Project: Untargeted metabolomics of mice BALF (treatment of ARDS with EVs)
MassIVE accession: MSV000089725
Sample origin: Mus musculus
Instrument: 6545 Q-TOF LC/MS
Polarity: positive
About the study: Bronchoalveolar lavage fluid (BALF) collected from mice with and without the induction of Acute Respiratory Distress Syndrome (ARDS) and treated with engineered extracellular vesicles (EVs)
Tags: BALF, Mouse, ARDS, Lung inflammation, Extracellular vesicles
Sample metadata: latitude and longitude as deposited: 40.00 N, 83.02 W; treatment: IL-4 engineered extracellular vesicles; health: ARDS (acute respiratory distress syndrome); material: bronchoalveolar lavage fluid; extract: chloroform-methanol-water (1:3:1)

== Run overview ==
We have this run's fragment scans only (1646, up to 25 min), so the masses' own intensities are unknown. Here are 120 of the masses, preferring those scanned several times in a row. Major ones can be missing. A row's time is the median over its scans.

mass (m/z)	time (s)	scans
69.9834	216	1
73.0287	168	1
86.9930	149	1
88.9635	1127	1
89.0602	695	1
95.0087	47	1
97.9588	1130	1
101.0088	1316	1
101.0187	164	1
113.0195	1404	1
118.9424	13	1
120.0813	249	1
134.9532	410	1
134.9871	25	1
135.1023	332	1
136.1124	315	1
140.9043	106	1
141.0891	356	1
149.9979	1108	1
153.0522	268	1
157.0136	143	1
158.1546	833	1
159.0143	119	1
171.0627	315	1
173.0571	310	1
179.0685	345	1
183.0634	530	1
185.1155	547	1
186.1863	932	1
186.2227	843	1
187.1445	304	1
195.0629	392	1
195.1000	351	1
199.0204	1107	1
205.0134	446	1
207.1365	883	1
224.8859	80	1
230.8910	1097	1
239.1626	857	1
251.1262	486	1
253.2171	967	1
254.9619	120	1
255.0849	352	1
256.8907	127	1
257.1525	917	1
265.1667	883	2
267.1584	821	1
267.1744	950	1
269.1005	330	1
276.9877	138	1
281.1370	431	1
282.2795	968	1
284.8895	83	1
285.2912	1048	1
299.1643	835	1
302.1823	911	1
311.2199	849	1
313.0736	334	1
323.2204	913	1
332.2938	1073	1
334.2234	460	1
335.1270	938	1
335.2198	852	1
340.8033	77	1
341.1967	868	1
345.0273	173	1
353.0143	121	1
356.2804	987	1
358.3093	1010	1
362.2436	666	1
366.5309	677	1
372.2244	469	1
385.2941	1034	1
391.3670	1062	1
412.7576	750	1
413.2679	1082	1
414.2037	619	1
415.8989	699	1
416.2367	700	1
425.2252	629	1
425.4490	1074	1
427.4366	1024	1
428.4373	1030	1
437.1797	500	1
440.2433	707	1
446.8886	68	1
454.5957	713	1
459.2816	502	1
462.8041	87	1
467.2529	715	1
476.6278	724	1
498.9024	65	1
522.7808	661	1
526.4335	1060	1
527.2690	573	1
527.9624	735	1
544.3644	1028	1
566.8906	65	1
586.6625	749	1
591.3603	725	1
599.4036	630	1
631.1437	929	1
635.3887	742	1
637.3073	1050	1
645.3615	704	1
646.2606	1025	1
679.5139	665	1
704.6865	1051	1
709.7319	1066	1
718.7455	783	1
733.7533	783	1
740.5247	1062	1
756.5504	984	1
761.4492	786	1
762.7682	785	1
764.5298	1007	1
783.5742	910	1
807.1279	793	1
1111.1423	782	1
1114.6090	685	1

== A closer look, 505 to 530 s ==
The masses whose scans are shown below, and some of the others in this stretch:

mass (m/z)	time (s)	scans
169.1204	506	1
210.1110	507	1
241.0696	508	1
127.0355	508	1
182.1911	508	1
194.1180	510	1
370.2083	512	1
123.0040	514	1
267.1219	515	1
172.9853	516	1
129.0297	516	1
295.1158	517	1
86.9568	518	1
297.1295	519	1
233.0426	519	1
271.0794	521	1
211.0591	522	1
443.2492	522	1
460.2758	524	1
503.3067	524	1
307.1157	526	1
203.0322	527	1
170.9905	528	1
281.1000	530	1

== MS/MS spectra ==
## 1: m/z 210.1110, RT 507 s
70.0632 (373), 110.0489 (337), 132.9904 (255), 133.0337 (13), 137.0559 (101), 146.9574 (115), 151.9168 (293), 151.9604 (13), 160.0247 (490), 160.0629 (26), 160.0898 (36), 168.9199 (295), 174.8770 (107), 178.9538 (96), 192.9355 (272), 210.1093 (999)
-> Ion formula C9H17NNaO3+; adduct and structure open. This ion alone may not settle the call. Some main peaks are unassigned, so the spectrum may be mixed.

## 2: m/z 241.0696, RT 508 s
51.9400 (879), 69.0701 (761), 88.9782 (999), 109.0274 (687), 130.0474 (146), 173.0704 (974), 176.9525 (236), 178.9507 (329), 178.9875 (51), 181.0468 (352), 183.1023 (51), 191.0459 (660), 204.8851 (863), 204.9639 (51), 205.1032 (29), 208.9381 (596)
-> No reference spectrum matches. Formula: undetermined. Neutral losses: C2H4O2 to 181.0468, C5H8O4 to 109.0274.

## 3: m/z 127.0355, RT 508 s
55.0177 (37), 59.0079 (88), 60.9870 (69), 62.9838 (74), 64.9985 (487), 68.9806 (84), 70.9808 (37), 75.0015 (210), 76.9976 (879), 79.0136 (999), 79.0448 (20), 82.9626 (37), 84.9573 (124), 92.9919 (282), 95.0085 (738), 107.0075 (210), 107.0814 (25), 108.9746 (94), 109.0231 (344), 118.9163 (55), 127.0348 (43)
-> Likely magnesium adduct ion: MgC3H7N2O2+. Estimated probability 0.71.

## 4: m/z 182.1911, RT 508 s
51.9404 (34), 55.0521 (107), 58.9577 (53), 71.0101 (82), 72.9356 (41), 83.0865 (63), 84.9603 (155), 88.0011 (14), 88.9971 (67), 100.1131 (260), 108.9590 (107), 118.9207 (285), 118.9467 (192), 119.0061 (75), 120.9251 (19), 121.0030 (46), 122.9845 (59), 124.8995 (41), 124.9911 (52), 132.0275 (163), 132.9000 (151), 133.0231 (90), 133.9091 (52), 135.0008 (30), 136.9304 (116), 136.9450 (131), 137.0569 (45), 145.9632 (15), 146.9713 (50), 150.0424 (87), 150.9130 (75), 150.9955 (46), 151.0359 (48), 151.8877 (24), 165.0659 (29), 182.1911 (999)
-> Best ion formula, uncertain: C12H24N+. Some main peaks are unassigned, so the spectrum may be mixed.

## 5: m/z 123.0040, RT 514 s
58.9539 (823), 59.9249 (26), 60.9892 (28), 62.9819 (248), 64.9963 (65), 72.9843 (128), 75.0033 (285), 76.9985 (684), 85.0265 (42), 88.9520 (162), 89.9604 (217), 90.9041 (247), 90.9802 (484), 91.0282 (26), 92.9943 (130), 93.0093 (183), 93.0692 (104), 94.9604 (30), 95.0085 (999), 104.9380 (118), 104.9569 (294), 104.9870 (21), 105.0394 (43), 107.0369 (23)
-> Reads as inorganic or metal-containing ion. This scan alone may not settle the call. Estimated probability 0.76.

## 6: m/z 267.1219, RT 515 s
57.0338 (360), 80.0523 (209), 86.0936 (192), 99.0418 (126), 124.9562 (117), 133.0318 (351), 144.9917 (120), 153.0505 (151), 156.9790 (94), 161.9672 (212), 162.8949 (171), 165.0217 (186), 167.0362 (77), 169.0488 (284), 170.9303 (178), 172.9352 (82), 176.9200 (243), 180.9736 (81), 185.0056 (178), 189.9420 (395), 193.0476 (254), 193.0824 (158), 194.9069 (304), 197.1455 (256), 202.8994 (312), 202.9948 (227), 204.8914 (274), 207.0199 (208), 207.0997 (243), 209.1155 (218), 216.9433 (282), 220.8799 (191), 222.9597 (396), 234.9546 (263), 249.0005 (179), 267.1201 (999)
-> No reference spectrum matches. Formula: undetermined. Neutral losses: C2H4O2 to 207.0997.

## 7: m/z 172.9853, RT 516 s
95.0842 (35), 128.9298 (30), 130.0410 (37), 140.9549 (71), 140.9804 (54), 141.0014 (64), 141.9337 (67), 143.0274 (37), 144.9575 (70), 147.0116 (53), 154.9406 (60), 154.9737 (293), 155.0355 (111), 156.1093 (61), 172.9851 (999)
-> Reads as inorganic or metal-containing ion. This scan alone may not settle the call. Estimated probability 0.70.

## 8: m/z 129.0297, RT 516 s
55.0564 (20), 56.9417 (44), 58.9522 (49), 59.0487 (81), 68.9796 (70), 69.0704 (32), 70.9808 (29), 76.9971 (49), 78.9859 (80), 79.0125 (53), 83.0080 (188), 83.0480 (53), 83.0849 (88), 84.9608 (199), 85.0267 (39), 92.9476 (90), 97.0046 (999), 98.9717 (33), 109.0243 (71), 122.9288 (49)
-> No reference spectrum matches. Formula: undetermined.

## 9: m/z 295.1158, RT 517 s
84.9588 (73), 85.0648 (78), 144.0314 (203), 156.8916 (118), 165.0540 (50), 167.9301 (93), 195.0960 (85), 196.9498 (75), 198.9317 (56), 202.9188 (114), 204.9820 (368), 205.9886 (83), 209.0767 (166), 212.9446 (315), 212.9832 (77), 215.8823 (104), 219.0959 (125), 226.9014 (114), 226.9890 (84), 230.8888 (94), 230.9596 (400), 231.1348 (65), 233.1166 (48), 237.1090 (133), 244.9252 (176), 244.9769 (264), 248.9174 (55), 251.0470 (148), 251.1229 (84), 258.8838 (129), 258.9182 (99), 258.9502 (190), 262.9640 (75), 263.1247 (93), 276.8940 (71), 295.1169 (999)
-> Best ion formula, uncertain: C13H20NaO6+. This spectrum alone may not be enough to confirm it. Some main peaks are unassigned, so the spectrum may be mixed.

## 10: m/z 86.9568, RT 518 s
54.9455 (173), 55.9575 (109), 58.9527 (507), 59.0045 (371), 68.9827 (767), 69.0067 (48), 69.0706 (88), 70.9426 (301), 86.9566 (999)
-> Reads as inorganic or metal-containing ion. Estimated probability 0.80.

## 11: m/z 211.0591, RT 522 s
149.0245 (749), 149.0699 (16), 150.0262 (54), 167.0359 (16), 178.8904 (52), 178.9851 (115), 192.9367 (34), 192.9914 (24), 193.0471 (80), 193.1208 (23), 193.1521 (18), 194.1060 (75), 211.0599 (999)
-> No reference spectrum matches. Formula candidates: C9H8N4NaO+ 0.23. Neutral losses: H2O to 193.0471.

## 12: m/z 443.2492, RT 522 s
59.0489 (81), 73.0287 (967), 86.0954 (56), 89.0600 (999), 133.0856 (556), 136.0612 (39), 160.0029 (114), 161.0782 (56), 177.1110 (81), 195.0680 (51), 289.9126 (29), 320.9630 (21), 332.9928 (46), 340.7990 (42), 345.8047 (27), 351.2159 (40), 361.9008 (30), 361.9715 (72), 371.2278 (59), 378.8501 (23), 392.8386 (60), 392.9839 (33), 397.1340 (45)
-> Ion formula C19H39O11+; adduct and structure open. This ion alone may not settle the call. Estimated probability 0.91.
Annotated peaks: 59.0489 C3H7O+; 73.0287 C3H5O2+; 89.0600 C4H9O2+; 133.0856 C6H13O3+; 371.2278 C16H35O9+ (loss of C3H4O2)

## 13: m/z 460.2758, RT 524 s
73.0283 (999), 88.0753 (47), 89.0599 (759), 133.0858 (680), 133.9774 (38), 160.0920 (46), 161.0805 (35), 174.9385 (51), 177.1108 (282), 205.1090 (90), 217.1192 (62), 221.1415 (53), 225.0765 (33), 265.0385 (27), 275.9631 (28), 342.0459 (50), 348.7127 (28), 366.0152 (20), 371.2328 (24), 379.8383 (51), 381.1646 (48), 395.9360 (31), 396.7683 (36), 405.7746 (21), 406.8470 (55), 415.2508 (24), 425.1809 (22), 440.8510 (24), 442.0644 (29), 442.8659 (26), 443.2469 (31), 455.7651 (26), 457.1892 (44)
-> Ion C19H42NO11+, likely [M+NH4]+ of C19H38O11; structure open. Estimated probability 0.93. Likely class: Carboxylic acids and derivatives.
Structure candidates for C19H38O11 [M+NH4]+, most likely first: O=COCCOCCOCCOCCOCCOCCOCCOCCOCCO (in silico) (0.21); something else (0.79)
Annotated peaks: 73.0283 C3H5O2+; 89.0599 C4H9O2+; 133.0858 C6H13O3+

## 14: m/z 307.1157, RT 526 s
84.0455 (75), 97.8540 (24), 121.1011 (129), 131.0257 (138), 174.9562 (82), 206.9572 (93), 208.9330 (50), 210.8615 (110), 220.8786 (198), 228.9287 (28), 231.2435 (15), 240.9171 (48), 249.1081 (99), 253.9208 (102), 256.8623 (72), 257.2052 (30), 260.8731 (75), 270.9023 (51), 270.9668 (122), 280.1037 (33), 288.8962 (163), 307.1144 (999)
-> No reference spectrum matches. Formula: undetermined. Neutral losses: HCN to 280.1037.

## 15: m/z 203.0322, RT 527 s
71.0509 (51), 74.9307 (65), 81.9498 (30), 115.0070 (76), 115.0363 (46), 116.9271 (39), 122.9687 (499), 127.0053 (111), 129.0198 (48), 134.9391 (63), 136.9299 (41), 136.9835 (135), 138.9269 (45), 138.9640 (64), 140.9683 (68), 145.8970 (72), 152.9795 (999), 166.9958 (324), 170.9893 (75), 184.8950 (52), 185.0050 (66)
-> Reads as inorganic or metal-containing ion. Estimated probability 0.80.

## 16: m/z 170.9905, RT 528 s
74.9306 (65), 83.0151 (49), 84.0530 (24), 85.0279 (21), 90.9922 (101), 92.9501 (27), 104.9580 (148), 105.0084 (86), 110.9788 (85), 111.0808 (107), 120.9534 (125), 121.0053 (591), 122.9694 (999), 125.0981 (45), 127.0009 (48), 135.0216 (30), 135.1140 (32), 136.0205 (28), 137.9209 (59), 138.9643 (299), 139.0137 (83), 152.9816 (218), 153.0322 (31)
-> Reads as inorganic or metal-containing ion. Estimated probability 0.80.

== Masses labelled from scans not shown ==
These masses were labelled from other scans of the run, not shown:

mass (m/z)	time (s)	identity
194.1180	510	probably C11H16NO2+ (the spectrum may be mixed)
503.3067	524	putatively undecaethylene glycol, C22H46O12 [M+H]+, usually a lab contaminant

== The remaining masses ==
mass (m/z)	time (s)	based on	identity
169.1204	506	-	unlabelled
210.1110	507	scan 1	probably C9H17NNaO3+ (the spectrum may be mixed)
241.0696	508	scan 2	unlabelled
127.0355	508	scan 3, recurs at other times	probably a magnesium adduct ion (perhaps background, or a peak's tail)
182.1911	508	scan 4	tentatively C12H24N+ (the spectrum may be mixed)
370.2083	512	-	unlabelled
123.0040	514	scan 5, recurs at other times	probably an inorganic or metal-containing ion (perhaps background, or a peak's tail)
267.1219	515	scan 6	unlabelled
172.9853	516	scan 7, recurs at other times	probably an inorganic or metal-containing ion (perhaps background, or a peak's tail)
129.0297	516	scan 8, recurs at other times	unlabelled (perhaps background, or a peak's tail)
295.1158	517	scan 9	tentatively C13H20NaO6+ (the spectrum may be mixed)
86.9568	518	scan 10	probably an inorganic or metal-containing ion
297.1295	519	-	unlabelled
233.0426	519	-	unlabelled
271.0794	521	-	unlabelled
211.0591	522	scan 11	unlabelled
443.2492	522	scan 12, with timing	probably [M+H]+ of the molecule that gives 460.2758 (C19H38O11)
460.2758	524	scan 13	probably C19H38O11 [M+NH4]+
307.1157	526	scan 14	unlabelled
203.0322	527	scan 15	probably an inorganic or metal-containing ion
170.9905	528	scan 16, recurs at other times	probably an inorganic or metal-containing ion (perhaps background, or a peak's tail)
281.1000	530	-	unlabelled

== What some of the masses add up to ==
- At 524 s, 2 masses probably come from one molecule, C19H38O11: 460.2758 [M+NH4]+ and 443.2492 [M+H]+.